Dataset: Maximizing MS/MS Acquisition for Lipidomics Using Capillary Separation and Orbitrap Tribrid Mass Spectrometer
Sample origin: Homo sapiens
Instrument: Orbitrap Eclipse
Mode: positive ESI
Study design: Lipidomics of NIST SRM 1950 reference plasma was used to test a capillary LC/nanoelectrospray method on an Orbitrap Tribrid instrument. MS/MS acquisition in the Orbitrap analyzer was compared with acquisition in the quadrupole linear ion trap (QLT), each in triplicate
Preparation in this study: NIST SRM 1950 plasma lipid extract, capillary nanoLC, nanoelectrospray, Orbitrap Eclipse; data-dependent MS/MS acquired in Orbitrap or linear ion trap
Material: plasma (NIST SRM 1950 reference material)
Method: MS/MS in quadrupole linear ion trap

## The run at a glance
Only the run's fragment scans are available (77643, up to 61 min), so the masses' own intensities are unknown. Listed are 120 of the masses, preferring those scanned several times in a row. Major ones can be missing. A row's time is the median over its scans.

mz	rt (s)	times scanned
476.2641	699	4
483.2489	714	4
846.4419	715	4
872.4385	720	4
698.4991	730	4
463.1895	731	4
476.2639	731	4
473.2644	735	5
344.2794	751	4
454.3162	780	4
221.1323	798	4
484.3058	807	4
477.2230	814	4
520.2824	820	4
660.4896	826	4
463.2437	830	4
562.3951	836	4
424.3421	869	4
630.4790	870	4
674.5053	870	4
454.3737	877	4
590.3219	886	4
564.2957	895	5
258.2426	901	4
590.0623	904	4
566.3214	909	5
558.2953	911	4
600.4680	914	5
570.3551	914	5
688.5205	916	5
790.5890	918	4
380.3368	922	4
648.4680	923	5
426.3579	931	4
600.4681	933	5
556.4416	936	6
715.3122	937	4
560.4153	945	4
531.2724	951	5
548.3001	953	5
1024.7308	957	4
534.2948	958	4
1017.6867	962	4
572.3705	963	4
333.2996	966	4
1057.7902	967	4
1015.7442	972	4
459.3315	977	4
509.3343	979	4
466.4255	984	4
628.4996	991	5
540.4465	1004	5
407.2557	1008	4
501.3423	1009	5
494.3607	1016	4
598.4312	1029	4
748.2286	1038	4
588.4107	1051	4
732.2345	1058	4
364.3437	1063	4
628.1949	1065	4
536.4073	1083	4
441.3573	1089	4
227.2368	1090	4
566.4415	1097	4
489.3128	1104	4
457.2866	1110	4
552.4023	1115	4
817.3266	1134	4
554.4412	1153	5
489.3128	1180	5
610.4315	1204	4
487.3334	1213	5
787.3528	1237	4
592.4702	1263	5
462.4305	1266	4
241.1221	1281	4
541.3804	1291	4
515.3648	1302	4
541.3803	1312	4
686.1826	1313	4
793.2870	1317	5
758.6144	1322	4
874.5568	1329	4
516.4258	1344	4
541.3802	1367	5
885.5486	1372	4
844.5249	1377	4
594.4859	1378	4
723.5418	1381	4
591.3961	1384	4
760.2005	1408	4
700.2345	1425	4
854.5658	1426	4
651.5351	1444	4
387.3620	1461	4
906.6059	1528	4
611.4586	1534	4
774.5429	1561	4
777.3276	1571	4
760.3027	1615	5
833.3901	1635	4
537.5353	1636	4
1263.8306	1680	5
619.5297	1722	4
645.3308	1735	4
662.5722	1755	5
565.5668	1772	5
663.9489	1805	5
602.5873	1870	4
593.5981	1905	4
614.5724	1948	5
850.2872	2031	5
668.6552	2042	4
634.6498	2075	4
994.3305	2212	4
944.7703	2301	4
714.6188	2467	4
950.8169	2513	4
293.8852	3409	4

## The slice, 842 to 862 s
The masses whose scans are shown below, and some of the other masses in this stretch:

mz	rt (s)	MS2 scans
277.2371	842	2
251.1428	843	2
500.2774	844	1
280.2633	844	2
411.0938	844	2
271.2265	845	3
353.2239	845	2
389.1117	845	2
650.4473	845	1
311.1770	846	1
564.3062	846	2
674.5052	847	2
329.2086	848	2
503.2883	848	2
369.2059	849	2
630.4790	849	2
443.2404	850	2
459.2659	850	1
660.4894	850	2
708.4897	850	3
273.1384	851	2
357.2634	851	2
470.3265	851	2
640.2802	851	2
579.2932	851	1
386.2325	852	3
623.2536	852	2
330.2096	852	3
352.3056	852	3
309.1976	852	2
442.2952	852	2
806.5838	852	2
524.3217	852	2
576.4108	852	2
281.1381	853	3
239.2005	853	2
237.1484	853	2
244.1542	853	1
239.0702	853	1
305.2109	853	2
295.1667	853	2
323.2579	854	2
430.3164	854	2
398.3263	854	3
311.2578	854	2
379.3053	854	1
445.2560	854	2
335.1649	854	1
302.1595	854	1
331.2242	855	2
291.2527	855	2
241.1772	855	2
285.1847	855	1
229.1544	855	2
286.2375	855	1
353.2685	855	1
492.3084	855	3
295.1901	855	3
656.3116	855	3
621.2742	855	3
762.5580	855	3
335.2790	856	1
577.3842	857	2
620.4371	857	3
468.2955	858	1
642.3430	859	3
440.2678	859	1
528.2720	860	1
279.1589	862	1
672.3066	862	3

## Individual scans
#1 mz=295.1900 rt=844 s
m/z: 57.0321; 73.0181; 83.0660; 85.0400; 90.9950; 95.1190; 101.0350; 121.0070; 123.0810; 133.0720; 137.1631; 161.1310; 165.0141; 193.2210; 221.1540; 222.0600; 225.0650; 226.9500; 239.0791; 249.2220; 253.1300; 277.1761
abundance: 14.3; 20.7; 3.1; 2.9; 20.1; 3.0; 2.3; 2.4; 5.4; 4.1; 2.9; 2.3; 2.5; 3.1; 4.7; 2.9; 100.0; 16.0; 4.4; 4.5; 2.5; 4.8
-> Reads as siloxane background ion. This scan alone may not settle the call. (p = 0.93)

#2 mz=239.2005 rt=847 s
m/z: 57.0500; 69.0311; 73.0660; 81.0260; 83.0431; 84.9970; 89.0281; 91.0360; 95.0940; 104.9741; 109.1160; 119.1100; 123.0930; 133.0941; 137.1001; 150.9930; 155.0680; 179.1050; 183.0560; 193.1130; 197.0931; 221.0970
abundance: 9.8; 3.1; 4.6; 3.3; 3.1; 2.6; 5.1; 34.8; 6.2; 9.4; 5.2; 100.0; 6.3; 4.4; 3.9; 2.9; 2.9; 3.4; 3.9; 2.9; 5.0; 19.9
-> Best ion formula, uncertain: C15H27O2+. Some main peaks are unassigned, so the spectrum may be mixed.

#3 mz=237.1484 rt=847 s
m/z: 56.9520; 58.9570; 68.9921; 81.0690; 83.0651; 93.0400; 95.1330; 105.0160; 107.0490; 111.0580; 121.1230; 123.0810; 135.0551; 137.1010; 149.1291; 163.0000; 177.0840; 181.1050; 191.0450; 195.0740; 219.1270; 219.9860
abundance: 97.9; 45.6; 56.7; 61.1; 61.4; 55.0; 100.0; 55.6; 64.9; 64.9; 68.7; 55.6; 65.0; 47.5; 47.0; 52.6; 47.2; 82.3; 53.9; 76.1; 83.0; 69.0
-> Fragments: 123.0810 C8H11O+, 107.0490 C7H7O+, 81.0690 C6H9+. Best ion formula, uncertain: C14H21O3+. Some main peaks are unassigned, so the spectrum may be mixed.

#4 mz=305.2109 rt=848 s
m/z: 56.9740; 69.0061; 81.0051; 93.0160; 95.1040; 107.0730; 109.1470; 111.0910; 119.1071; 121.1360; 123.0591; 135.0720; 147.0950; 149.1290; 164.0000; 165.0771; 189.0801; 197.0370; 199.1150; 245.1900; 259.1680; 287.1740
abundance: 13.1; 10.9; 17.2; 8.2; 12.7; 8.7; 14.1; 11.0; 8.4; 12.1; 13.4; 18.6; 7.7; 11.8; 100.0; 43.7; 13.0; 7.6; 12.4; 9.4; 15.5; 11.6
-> Neutral losses: C2H6O to 259.1680. Formula: undetermined. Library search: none.

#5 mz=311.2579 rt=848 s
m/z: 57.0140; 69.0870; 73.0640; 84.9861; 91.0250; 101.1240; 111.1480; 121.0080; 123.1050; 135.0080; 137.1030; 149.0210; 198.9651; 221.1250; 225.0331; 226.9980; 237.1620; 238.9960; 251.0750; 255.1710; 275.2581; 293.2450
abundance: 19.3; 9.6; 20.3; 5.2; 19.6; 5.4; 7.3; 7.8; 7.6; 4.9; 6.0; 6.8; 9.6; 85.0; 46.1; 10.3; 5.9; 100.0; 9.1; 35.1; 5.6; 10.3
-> Best ion formula, uncertain: C19H35O3+. Some main peaks are unassigned, so the spectrum may be mixed.

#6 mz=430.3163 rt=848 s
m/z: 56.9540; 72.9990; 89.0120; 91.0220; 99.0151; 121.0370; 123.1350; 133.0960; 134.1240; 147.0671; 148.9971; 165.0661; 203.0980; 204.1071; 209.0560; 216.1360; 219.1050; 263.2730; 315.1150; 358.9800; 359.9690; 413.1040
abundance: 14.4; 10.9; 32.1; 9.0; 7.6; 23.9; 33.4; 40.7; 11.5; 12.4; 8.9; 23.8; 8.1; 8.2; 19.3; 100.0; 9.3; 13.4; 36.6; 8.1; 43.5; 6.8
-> Best ion formula, uncertain: C23H44NO6+. This scan alone may not settle the call.

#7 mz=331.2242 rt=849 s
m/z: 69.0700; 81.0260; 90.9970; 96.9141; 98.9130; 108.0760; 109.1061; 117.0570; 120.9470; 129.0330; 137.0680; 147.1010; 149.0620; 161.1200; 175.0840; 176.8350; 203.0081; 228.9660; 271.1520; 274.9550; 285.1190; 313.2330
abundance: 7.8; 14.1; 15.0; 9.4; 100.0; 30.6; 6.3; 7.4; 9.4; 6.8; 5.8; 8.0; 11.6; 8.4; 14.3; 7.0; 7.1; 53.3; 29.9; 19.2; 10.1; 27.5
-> Best ion formula, uncertain: C19H32NaO3+. This ion alone may not settle the call. Some main peaks are unassigned, so the spectrum may be mixed.

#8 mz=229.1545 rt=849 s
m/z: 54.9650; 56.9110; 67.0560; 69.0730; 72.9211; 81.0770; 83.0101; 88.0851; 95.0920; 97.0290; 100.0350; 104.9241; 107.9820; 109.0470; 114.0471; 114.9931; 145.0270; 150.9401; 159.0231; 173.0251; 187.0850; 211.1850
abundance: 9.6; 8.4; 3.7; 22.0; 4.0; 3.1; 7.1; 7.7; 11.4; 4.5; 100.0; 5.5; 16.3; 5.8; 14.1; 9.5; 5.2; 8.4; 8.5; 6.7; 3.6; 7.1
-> Best ion formula, uncertain: C11H21N2O3+. This scan alone may not settle the call. Some main peaks are unassigned, so the spectrum may be mixed.

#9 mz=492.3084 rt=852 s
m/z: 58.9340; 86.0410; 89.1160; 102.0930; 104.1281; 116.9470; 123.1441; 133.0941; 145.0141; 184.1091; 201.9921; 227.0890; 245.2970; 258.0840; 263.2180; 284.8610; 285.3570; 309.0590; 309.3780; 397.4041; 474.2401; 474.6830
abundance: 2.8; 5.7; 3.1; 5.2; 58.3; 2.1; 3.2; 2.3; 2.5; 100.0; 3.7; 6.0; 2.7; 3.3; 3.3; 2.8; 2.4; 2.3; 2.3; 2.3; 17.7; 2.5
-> Probably LPC 16:2, C24H46NO7P, as [M+H]+. This scan alone may not settle the call. (p = 0.74)

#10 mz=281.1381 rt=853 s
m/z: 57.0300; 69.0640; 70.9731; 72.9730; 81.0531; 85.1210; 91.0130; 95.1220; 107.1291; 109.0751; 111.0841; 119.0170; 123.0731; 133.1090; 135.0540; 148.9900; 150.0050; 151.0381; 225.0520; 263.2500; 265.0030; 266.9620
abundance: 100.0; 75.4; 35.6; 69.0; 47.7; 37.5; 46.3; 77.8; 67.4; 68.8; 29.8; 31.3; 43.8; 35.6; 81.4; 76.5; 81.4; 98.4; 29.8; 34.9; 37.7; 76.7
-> Best ion formula, uncertain: C15H21O5+. Some main peaks are unassigned, so the spectrum may be mixed.

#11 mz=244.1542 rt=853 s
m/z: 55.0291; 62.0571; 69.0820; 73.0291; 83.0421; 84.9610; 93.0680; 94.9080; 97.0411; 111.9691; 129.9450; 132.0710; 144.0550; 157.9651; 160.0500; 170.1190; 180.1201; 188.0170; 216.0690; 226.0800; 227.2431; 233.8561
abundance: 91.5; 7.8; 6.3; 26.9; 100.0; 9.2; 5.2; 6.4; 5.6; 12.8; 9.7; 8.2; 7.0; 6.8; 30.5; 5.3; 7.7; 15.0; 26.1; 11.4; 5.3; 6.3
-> Best ion formula, uncertain: C12H22NO4+. Some main peaks are unassigned, so the spectrum may be mixed.

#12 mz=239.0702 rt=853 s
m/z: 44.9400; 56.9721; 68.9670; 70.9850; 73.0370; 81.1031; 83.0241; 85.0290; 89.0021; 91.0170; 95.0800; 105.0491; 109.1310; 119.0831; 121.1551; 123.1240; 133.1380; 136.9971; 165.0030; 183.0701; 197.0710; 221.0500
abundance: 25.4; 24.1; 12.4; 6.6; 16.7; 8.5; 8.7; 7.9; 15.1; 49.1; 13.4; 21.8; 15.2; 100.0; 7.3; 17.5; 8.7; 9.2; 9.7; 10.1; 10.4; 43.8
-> Best ion formula, uncertain: C15H11O3+. Some main peaks are unassigned, so the spectrum may be mixed.

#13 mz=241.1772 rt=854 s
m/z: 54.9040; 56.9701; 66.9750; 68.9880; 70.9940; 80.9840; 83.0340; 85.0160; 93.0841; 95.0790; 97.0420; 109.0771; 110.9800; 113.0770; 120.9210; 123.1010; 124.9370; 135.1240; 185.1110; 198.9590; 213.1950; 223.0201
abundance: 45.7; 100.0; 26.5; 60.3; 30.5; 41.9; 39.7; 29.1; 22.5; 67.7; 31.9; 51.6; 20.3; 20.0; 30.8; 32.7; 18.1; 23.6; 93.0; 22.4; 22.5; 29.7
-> Formula: undetermined. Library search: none.

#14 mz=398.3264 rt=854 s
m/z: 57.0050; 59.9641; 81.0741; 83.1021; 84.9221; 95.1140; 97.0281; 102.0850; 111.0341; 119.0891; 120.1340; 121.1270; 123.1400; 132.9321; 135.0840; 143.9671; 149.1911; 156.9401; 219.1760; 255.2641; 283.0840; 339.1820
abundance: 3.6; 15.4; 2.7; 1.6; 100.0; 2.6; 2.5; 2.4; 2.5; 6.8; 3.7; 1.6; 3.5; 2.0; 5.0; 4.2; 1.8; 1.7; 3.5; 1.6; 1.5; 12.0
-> The ion is C23H44NO4+. This scan alone may not settle the call. Some main peaks are unassigned, so the spectrum may be mixed.

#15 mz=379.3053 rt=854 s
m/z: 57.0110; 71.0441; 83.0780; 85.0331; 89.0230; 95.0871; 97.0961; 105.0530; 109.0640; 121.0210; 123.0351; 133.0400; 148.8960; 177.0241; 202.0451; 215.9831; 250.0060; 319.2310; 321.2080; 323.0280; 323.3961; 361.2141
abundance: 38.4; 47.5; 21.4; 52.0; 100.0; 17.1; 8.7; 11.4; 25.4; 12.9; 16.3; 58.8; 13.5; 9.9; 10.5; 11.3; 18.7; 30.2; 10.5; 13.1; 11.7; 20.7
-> Formula: undetermined. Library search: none.

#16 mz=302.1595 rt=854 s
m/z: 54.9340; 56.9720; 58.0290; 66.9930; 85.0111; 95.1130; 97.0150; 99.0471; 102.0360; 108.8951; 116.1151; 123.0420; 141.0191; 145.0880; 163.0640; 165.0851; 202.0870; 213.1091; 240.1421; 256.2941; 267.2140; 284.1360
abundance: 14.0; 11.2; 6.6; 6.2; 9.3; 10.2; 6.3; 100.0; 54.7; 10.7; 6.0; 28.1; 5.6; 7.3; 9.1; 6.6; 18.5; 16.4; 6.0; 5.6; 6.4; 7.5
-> The ion is C14H24NO6+. This scan alone may not settle the call. Some main peaks are unassigned, so the spectrum may be mixed.

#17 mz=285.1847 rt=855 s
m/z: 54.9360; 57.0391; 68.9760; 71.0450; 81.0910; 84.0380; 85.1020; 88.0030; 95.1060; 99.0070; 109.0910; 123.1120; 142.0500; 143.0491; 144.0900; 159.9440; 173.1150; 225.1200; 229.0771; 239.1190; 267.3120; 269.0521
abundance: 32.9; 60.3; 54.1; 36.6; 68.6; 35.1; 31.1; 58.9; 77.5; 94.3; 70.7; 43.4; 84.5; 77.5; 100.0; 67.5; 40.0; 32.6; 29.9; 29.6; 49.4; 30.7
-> Formula: undetermined. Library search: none.

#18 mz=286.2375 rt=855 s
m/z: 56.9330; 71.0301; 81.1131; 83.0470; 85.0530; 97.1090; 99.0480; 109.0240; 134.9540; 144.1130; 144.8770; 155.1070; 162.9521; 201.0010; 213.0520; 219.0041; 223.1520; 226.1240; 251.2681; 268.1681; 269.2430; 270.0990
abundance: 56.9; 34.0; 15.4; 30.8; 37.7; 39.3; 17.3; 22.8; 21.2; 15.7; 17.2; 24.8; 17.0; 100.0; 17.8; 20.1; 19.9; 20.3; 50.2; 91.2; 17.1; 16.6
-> Best ion formula, uncertain: C16H32NO3+. Some main peaks are unassigned, so the spectrum may be mixed.

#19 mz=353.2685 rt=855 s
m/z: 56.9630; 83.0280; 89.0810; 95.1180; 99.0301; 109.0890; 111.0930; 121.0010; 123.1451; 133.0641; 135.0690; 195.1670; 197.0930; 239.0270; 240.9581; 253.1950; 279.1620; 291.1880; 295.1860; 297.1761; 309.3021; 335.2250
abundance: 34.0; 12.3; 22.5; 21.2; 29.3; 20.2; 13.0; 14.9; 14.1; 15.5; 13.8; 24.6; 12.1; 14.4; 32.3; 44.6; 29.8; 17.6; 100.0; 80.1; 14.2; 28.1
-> Peaks explained: 253.1950 C19H25+, 133.0641 C9H9O+. Best ion formula, uncertain: C21H37O4+.

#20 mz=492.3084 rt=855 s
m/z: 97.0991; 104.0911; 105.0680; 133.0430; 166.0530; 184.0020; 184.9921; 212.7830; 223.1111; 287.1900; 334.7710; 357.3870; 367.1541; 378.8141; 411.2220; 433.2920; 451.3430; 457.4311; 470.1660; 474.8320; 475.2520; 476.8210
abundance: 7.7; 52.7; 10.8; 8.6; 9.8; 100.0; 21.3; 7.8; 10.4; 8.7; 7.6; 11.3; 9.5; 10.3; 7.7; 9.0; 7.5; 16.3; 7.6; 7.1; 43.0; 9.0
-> Best ion formula, uncertain: C24H47NO7P+. This scan alone may not settle the call.

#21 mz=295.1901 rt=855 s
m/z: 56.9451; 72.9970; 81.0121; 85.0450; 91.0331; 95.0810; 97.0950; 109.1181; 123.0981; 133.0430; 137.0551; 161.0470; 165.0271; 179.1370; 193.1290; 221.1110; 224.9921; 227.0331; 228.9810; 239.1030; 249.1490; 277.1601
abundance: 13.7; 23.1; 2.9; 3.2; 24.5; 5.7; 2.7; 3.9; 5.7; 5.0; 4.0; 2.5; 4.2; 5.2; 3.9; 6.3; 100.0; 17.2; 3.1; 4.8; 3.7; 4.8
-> Reads as siloxane background ion. This scan alone may not settle the call. (p = 0.93)

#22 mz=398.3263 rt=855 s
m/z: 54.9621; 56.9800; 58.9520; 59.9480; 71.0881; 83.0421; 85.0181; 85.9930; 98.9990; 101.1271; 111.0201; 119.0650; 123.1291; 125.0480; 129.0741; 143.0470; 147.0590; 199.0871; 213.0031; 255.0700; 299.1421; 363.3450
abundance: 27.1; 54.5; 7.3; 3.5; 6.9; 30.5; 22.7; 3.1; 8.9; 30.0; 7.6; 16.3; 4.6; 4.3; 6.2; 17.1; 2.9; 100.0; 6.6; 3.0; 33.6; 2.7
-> The ion is C23H44NO4+. This scan alone may not settle the call. Some main peaks are unassigned, so the spectrum may be mixed.

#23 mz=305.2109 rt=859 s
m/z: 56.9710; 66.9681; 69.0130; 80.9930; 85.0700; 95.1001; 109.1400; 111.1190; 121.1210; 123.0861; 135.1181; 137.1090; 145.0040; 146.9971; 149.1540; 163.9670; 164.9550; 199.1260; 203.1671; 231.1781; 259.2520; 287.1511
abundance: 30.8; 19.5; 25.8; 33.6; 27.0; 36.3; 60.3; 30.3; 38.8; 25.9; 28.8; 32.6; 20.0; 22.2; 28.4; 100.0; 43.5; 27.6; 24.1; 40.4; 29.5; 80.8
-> Best ion formula, uncertain: C19H29O3+. Some main peaks are unassigned, so the spectrum may be mixed.

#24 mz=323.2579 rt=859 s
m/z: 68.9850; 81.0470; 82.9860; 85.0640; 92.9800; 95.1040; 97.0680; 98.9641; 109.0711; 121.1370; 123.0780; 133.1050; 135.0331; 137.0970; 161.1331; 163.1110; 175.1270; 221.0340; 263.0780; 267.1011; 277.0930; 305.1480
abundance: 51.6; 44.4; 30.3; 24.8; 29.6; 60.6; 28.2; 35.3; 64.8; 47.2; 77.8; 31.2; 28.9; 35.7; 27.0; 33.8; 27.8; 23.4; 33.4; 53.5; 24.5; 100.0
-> Peaks explained: 163.1110 C11H15O+, 85.0640 C5H9O+. Best ion formula, uncertain: C20H35O3+.

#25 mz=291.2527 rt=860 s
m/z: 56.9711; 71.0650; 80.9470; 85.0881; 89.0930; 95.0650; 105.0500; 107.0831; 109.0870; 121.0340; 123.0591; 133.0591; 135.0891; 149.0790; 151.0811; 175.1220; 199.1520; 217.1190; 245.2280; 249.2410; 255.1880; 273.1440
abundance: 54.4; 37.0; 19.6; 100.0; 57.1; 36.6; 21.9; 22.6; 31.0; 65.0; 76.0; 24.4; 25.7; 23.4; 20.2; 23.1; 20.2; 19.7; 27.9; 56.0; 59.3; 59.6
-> Neutral losses: C2H2O to 249.2410. Formula: undetermined. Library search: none.

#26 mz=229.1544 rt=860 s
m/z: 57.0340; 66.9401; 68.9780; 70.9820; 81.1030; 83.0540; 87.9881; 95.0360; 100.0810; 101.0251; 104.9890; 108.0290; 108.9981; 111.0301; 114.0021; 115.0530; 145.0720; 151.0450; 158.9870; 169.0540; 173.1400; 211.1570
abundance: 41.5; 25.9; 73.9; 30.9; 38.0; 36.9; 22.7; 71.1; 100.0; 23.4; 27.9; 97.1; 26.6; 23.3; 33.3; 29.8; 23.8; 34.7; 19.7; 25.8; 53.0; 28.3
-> Best ion formula, uncertain: C11H21N2O3+. This scan alone may not settle the call.

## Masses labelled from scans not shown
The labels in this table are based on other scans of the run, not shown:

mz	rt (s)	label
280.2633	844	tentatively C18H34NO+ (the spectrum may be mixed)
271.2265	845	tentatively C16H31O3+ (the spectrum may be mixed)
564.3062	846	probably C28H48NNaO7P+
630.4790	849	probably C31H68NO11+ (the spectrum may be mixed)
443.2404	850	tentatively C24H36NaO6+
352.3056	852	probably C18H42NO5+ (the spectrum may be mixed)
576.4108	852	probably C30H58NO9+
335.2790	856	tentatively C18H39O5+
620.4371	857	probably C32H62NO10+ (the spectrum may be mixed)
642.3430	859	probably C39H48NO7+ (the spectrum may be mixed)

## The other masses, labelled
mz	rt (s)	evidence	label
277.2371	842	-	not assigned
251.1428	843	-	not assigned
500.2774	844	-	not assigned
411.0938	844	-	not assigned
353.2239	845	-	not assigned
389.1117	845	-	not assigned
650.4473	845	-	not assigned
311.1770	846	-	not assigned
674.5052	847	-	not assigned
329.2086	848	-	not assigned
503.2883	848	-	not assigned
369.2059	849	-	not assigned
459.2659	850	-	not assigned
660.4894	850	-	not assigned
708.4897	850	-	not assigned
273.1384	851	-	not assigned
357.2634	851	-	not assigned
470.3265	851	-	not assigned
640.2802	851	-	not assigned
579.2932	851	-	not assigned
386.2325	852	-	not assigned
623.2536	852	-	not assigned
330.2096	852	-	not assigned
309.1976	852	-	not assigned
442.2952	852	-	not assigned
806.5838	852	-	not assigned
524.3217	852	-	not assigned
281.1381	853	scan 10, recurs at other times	tentatively C15H21O5+ (the spectrum may be mixed) (perhaps background, or a peak's tail)
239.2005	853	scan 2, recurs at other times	tentatively C15H27O2+ (the spectrum may be mixed) (perhaps background, or a peak's tail)
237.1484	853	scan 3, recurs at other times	tentatively C14H21O3+ (the spectrum may be mixed) (perhaps background, or a peak's tail)
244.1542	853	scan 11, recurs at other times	tentatively C12H22NO4+ (the spectrum may be mixed) (perhaps background, or a peak's tail)
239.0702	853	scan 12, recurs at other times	tentatively C15H11O3+ (the spectrum may be mixed) (perhaps background, or a peak's tail)
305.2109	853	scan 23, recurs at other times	tentatively C19H29O3+ (the spectrum may be mixed) (perhaps background, or a peak's tail)
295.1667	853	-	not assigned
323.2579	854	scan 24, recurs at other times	tentatively C20H35O3+ (perhaps background, or a peak's tail)
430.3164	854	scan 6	tentatively C23H44NO6+
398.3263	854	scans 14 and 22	probably C23H44NO4+ (the spectrum may be mixed)
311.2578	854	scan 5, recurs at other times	tentatively C19H35O3+ (the spectrum may be mixed) (perhaps background, or a peak's tail)
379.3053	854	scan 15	not assigned
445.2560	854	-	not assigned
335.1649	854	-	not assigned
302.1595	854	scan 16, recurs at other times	probably C14H24NO6+ (the spectrum may be mixed) (perhaps background, or a peak's tail)
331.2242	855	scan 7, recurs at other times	tentatively C19H32NaO3+ (the spectrum may be mixed) (perhaps background, or a peak's tail)
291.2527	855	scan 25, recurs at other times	not assigned (perhaps background, or a peak's tail)
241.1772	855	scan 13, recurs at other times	not assigned (perhaps background, or a peak's tail)
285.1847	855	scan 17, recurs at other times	not assigned (perhaps background, or a peak's tail)
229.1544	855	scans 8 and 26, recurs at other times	tentatively C11H21N2O3+ (the spectrum may be mixed) (perhaps background, or a peak's tail)
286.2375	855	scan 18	tentatively C16H32NO3+ (the spectrum may be mixed)
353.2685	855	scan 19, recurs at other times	tentatively C21H37O4+ (perhaps background, or a peak's tail)
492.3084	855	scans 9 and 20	likely LPC 16:2, C24H46NO7P [M+H]+
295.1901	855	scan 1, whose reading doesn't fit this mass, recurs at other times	not assigned (perhaps background, or a peak's tail)
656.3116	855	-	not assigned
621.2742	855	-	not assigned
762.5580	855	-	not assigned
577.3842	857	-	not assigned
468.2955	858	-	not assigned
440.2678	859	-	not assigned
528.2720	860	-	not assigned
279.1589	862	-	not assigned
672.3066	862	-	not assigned